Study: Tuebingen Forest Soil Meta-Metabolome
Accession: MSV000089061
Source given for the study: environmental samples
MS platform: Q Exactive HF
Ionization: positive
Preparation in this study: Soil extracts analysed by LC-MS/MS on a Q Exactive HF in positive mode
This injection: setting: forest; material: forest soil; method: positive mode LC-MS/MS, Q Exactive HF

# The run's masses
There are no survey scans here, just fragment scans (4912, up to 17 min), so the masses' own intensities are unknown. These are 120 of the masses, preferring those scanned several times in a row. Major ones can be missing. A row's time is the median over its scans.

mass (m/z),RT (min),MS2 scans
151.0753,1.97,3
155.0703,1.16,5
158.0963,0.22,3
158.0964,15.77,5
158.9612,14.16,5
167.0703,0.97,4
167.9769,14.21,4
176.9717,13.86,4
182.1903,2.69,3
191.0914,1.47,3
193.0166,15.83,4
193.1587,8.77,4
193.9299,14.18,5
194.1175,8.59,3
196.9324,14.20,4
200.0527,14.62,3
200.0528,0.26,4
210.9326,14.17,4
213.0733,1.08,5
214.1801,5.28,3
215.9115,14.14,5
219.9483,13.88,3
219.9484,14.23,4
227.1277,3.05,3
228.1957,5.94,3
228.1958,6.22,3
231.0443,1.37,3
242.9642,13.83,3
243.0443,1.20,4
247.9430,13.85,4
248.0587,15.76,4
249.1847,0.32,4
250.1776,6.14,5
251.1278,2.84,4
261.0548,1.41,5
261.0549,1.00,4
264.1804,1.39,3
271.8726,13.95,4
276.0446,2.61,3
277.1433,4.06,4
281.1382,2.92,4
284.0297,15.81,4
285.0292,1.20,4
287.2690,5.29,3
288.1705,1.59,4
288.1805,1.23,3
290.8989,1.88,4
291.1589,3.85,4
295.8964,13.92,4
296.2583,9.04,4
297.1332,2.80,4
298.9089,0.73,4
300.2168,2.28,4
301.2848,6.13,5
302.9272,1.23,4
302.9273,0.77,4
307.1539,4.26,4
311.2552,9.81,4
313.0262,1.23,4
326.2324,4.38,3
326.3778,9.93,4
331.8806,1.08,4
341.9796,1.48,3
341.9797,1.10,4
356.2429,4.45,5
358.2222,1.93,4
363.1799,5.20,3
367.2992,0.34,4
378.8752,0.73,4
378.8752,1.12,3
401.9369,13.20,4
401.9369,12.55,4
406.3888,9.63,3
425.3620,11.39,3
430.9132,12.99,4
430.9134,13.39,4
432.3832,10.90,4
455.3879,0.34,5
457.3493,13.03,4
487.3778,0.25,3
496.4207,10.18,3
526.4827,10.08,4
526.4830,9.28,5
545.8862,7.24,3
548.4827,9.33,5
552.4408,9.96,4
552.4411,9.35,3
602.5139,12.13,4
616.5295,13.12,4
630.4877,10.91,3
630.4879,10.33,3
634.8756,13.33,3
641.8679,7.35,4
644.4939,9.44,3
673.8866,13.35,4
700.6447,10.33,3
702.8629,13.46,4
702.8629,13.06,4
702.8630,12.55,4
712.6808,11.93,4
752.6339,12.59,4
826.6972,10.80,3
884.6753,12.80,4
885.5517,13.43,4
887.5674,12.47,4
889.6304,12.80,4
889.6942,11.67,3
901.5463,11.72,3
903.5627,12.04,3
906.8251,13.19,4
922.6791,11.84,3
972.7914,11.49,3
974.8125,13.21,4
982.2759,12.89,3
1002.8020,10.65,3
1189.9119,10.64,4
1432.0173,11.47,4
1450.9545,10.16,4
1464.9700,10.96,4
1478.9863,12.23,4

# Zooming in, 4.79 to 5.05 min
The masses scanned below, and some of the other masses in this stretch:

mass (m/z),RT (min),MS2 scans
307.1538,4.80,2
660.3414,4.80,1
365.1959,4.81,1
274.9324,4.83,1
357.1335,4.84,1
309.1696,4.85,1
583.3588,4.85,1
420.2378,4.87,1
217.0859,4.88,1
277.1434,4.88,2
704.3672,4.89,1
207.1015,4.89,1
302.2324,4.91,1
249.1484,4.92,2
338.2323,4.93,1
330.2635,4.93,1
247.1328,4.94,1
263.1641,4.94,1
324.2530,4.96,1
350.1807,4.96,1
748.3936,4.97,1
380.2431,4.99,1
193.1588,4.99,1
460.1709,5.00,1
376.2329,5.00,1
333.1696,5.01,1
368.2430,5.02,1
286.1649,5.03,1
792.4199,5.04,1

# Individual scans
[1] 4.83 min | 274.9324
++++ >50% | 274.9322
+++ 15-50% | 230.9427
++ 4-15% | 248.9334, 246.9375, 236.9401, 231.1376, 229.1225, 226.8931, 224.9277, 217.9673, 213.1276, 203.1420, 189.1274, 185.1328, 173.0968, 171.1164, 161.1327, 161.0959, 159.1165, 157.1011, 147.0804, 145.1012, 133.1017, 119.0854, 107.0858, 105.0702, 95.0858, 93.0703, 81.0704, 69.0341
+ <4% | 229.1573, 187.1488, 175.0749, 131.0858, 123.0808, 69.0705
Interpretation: Mass differences fit CO to 246.9375, CO2 to 230.9427. Small ions: 69.0341 C4H5O+.

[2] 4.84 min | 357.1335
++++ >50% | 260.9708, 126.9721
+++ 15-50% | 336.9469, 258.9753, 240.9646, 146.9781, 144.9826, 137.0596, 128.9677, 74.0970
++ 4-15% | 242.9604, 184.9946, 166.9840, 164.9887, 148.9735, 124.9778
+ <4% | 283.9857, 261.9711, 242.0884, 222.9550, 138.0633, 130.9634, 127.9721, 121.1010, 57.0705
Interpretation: Tentative composition C20H21O6+. This scan alone may not settle the call. Some main peaks are unassigned, so the spectrum may be mixed.

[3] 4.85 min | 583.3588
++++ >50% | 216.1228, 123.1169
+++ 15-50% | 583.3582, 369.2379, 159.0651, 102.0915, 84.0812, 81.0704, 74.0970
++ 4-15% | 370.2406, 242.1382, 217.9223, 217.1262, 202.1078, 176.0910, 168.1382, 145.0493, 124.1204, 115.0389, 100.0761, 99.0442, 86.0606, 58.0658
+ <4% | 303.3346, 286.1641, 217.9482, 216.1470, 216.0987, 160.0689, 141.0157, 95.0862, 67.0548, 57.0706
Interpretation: Small ions: 168.1382 C10H18NO+, 123.1169 C9H15+, 115.0389 C5H7O3+, 102.0915 C5H12NO+, 100.0761 C5H10NO+, 99.0442 C5H7O2+, 86.0606 C4H8NO+, 84.0812 C5H10N+, 81.0704 C6H9+, 74.0970 C4H12N+.

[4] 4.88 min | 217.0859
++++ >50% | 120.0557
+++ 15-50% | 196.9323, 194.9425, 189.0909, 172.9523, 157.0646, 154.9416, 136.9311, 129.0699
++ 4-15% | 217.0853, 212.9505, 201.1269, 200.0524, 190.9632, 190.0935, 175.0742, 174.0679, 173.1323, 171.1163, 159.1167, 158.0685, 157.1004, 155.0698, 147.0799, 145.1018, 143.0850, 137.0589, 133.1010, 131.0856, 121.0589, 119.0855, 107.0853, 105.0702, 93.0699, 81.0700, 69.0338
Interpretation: Tentative composition C13H13O3+.

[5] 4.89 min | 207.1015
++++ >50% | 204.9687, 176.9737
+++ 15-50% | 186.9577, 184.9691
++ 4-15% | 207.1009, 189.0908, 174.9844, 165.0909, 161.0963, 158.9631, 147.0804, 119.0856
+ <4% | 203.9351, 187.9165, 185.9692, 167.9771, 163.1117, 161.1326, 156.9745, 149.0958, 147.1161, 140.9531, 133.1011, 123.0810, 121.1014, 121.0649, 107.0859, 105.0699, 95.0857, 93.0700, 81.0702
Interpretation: Tentative composition C12H15O3+. Some main peaks are unassigned, so the spectrum may be mixed.

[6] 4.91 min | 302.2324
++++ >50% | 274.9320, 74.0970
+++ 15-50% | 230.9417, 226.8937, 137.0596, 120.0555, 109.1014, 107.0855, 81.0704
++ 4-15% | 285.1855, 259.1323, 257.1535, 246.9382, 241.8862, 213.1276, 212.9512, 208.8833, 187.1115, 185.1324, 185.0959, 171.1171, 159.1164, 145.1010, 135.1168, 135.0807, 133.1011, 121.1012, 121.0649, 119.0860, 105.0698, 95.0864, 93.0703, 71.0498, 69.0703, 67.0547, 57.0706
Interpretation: Tentative composition C16H32NO4+. Confidence 0.84.
Peaks: 185.1324: C14H17+ | 171.1171: C13H15+ | 159.1164: C12H15+ | 145.1010: C11H13+ | 137.0596: C8H9O2+ | 135.1168: C10H15+ | 135.0807: C9H11O+ | 121.0649: C8H9O+ | 119.0860: C9H11+ | 109.1014: C8H13+ | 107.0855: C8H11+ | 105.0698: C8H9+ | 95.0864: C7H11+ | 93.0703: C7H9+ | 81.0704: C6H9+ | 71.0498: C4H7O+ | 69.0703: C5H9+ | 67.0547: C5H7+ | 57.0706: C4H9+

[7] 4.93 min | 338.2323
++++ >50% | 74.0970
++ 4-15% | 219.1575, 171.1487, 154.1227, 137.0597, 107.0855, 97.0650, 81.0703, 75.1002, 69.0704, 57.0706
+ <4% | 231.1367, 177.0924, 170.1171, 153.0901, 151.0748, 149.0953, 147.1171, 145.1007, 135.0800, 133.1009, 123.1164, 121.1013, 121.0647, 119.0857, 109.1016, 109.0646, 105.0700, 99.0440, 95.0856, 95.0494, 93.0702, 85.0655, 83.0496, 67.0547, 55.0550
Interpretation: Composition C19H32NO4+; not identified further. Confidence 1.00.
Peaks: 154.1227: C9H16NO+ | 137.0597: C8H9O2+ | 107.0855: C8H11+ | 97.0650: C6H9O+ | 81.0703: C6H9+ | 69.0704: C5H9+ | 57.0706: C4H9+

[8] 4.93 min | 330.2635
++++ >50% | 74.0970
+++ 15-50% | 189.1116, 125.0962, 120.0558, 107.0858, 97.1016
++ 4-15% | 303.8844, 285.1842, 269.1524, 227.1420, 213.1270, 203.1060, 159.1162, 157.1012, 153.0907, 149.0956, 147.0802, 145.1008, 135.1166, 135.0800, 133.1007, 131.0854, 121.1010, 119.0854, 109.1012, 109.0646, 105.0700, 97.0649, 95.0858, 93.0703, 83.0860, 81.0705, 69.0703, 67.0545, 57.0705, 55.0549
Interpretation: Composition C18H36NO4+; not identified further. Confidence 0.99.
Peaks: 189.1116: C9H17O4+ | 159.1162: C12H15+ | 157.1012: C12H13+ | 153.0907: C9H13O2+ | 149.0956: C10H13O+ | 147.0802: C10H11O+ | 145.1008: C11H13+ | 135.1166: C10H15+ | 135.0800: C9H11O+ | 131.0854: C10H11+ | 125.0962: C8H13O+ | 119.0854: C9H11+ | 109.1012: C8H13+ | 109.0646: C7H9O+ | 107.0858: C8H11+ | 105.0700: C8H9+ | 97.1016: C7H13+ | 97.0649: C6H9O+ | 95.0858: C7H11+ | 93.0703: C7H9+ | 83.0860: C6H11+ | 81.0705: C6H9+ | 69.0703: C5H9+ | 67.0545: C5H7+ | 57.0705: C4H9+ | 55.0549: C4H7+

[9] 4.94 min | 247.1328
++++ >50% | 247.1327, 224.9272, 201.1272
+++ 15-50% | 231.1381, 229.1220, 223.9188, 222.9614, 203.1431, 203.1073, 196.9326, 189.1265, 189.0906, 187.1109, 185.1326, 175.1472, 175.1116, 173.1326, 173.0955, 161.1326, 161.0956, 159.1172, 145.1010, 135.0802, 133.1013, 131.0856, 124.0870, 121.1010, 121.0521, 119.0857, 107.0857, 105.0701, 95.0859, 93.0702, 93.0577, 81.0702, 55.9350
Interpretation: Composition C15H19O3+; not identified further. Confidence 1.00.
Peaks: 247.1327: C15H19O3+ (precursor) | 229.1220: C15H17O2+ (loss of H2O) | 203.1431: C14H19O+ (loss of CO2) | 203.1073: C13H15O2+ (loss of C2H4O) | 201.1272: C14H17O+ (loss of CH2O2) | 189.0906: C12H13O2+ (loss of C3H6O) | 185.1326: C14H17+ (loss of CH2O3) | 175.1116: C12H15O+ (loss of C3H4O2) | 173.1326: C13H17+ (loss of C2H2O3) | 173.0955: C12H13O+ (loss of C3H6O2) | 161.1326: C12H17+ (loss of C3H2O3) | 161.0956: C11H13O+ (loss of C4H6O2) | 159.1172: C12H15+ (loss of C3H4O3) | 145.1010: C11H13+ | 135.0802: C9H11O+ | 131.0856: C10H11+ | 119.0857: C9H11+ | 107.0857: C8H11+ | 105.0701: C8H9+ | 95.0859: C7H11+ | 93.0702: C7H9+ | 81.0702: C6H9+

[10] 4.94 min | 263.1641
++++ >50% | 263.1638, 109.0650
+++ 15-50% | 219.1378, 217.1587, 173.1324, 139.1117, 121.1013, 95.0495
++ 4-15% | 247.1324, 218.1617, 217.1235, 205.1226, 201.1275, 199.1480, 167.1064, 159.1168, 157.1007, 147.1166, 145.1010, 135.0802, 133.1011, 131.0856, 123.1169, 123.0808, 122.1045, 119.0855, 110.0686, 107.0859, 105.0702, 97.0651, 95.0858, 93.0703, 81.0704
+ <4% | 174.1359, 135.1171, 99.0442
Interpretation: Composition C16H23O3+; not identified further. Confidence 1.00.
Peaks: 263.1638: C16H23O3+ (precursor) | 247.1324: C15H19O3+ (loss of CH4) | 219.1378: C14H19O2+ (loss of C2H4O) | 217.1587: C15H21O+ (loss of CH2O2) | 217.1235: C14H17O2+ (loss of C2H6O) | 205.1226: C13H17O2+ (loss of C3H6O) | 201.1275: C14H17O+ (loss of C2H6O2) | 199.1480: C15H19+ (loss of CH2O2 + H2O) | 173.1324: C13H17+ (loss of C3H6O3) | 167.1064: C10H15O2+ (loss of C6H8O) | 159.1168: C12H15+ | 157.1007: C12H13+ | 147.1166: C11H15+ | 145.1010: C11H13+ | 139.1117: C9H15O+ | 135.1171: C10H15+ | 135.0802: C9H11O+ | 131.0856: C10H11+ | 123.1169: C9H15+ | 123.0808: C8H11O+ | 119.0855: C9H11+ | 109.0650: C7H9O+ | 107.0859: C8H11+ | 105.0702: C8H9+ | 99.0442: C5H7O2+ | 97.0651: C6H9O+ | 95.0858: C7H11+ | 95.0495: C6H7O+ | 93.0703: C7H9+ | 81.0704: C6H9+

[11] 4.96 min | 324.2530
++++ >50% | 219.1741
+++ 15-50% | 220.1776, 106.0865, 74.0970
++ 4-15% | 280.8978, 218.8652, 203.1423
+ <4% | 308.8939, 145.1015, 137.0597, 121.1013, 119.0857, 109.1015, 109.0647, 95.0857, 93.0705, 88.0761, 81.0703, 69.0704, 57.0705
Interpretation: Likely formula C19H33NO3 ([M+H]+, ion C19H34NO3+). Confidence 0.91. Likely class: Benzene and substituted derivatives.
Candidates for C19H33NO3 [M+H]+, with the chance of each: 4-[[bis(2-hydroxyethyl)amino]methyl]-2,6-ditert-butylphenol, CC(C)(C)c1cc(CN(CCO)CCO)cc(C(C)(C)C)c1O: 0.47 | other: 0.53
Peaks: 219.1741: C15H23O+ | 106.0865: C4H12NO2+ | 74.0970: C4H12N+

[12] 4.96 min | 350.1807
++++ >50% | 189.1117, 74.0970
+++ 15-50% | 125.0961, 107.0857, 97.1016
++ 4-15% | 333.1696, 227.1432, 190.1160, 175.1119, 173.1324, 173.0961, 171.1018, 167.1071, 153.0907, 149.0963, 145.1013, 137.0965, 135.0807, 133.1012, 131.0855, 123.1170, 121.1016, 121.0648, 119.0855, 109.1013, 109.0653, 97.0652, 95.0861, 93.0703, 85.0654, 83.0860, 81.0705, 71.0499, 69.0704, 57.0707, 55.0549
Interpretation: Tentative composition C15H28NO8+. Confidence 0.57.
Peaks: 189.1117: C9H17O4+ | 175.1119: C12H15O+ | 173.1324: C13H17+ | 173.0961: C12H13O+ | 171.1018: C9H15O3+ | 167.1071: C10H15O2+ | 153.0907: C9H13O2+ | 149.0963: C10H13O+ | 145.1013: C11H13+ | 137.0965: C9H13O+ | 135.0807: C9H11O+ | 131.0855: C10H11+ | 125.0961: C8H13O+ | 123.1170: C9H15+ | 121.0648: C8H9O+ | 119.0855: C9H11+ | 109.1013: C8H13+ | 109.0653: C7H9O+ | 107.0857: C8H11+ | 97.1016: C7H13+ | 97.0652: C6H9O+ | 95.0861: C7H11+ | 93.0703: C7H9+ | 85.0654: C5H9O+ | 83.0860: C6H11+ | 81.0705: C6H9+ | 74.0970: C4H12N+ | 71.0499: C4H7O+ | 69.0704: C5H9+ | 57.0707: C4H9+ | 55.0549: C4H7+

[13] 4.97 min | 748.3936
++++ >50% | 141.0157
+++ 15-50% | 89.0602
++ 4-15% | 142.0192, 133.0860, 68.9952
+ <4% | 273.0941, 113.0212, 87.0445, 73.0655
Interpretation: Small ions: 89.0602 C4H9O2+.

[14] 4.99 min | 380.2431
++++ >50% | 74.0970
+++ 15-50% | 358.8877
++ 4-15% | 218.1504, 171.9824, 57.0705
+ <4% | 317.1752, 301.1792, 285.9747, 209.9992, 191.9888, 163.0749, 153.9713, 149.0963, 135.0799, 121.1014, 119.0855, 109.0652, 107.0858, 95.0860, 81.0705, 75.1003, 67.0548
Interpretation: Composition C21H34NO5+; not identified further. Confidence 0.98.
Peaks: 57.0705: C4H9+

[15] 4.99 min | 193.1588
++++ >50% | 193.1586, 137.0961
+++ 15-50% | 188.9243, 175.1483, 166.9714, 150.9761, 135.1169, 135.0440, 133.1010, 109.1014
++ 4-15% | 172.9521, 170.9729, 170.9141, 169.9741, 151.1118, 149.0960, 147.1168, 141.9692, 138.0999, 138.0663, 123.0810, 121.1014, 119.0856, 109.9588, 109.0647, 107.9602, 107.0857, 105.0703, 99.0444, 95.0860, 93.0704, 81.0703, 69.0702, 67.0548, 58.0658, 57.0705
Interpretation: Likely formula C13H20O ([M+H]+, ion C13H21O+). Confidence 0.77.
Peaks: 193.1586: C13H21O+ (precursor) | 175.1483: C13H19+ (loss of H2O) | 151.1118: C10H15O+ (loss of C3H6) | 149.0960: C10H13O+ (loss of C3H8) | 147.1168: C11H15+ (loss of C2H6O) | 137.0961: C9H13O+ (loss of C4H8) | 135.1169: C10H15+ (loss of C3H6O) | 123.0810: C8H11O+ (loss of C5H10) | 119.0856: C9H11+ (loss of C4H10O) | 109.1014: C8H13+ (loss of C5H8O) | 109.0647: C7H9O+ (loss of C6H12) | 107.0857: C8H11+ (loss of C5H10O) | 105.0703: C8H9+ (loss of C5H12O) | 95.0860: C7H11+ (loss of C6H10O) | 93.0704: C7H9+ | 81.0703: C6H9+ | 69.0702: C5H9+ | 67.0548: C5H7+ | 57.0705: C4H9+

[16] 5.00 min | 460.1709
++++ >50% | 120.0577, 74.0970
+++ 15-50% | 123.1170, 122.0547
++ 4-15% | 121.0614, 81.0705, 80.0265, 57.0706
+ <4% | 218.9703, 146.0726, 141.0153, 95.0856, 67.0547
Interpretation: Small ions: 123.1170 C9H15+, 81.0705 C6H9+, 74.0970 C4H12N+.

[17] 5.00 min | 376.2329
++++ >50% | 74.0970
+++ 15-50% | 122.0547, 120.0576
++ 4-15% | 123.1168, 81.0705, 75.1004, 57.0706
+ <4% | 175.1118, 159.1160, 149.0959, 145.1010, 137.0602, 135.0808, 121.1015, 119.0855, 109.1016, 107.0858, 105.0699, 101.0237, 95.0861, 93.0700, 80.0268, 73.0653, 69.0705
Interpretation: Formula candidates: C18H34NO7+ 0.68. Assuming C18H34NO7+: assigned ions: 123.1168 C9H15+, 81.0705 C6H9+, 57.0706 C4H9+.

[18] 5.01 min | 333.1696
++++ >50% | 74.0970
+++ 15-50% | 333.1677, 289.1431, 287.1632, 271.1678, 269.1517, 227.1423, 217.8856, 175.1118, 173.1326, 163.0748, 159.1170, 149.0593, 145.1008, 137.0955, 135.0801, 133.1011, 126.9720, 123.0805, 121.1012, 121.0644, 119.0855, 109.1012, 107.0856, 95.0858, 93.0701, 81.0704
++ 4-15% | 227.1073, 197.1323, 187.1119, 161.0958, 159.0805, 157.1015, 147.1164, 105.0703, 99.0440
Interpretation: Tentative composition C19H25O5+. Confidence 0.85.
Peaks: 333.1677: C19H25O5+ (precursor) | 289.1431: C17H21O4+ (loss of C2H4O) | 227.1073: C15H15O2+ | 197.1323: C15H17+ | 187.1119: C13H15O+ | 175.1118: C12H15O+ | 173.1326: C13H17+ | 163.0748: C10H11O2+ | 161.0958: C11H13O+ | 159.1170: C12H15+ | 159.0805: C11H11O+ | 157.1015: C12H13+ | 149.0593: C9H9O2+ | 147.1164: C11H15+ | 145.1008: C11H13+ | 137.0955: C9H13O+ | 135.0801: C9H11O+ | 123.0805: C8H11O+ | 121.0644: C8H9O+ | 119.0855: C9H11+ | 109.1012: C8H13+ | 107.0856: C8H11+ | 105.0703: C8H9+ | 99.0440: C5H7O2+ | 95.0858: C7H11+ | 93.0701: C7H9+ | 81.0704: C6H9+

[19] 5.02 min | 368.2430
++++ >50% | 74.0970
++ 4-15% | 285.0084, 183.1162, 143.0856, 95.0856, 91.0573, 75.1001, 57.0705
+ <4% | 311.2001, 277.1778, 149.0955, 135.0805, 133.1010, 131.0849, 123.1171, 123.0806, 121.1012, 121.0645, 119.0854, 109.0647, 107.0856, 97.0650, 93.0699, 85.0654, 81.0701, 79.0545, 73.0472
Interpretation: Tentative composition C20H34NO5+. Confidence 0.79.
Peaks: 183.1162: C14H15+ | 143.0856: C11H11+ | 95.0856: C7H11+ | 57.0705: C4H9+

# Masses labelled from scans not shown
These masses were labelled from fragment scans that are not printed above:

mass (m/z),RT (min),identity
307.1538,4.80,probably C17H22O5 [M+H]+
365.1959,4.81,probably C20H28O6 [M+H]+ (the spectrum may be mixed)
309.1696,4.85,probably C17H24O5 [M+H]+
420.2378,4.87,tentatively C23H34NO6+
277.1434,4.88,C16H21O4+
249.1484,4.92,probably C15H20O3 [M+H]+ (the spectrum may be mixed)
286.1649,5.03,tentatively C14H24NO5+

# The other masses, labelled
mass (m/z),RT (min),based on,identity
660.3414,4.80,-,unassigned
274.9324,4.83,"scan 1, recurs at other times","unassigned (perhaps background, or a peak's tail)"
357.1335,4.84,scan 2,tentatively C20H21O6+ (the spectrum may be mixed)
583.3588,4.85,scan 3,unassigned
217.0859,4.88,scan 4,tentatively C13H13O3+
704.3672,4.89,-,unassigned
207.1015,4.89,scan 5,tentatively C12H15O3+ (the spectrum may be mixed)
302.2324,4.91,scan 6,tentatively C16H32NO4+
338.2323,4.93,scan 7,C19H32NO4+
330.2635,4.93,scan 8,C18H36NO4+
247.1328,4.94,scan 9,C15H19O3+
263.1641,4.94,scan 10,C16H23O3+
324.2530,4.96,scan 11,probably C19H33NO3 [M+H]+
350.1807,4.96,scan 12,tentatively C15H28NO8+
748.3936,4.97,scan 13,unassigned
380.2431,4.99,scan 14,C21H34NO5+
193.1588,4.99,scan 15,probably C13H20O [M+H]+
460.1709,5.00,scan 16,unassigned
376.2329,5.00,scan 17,unassigned
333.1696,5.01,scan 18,tentatively C19H25O5+
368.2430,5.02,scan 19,tentatively C20H34NO5+
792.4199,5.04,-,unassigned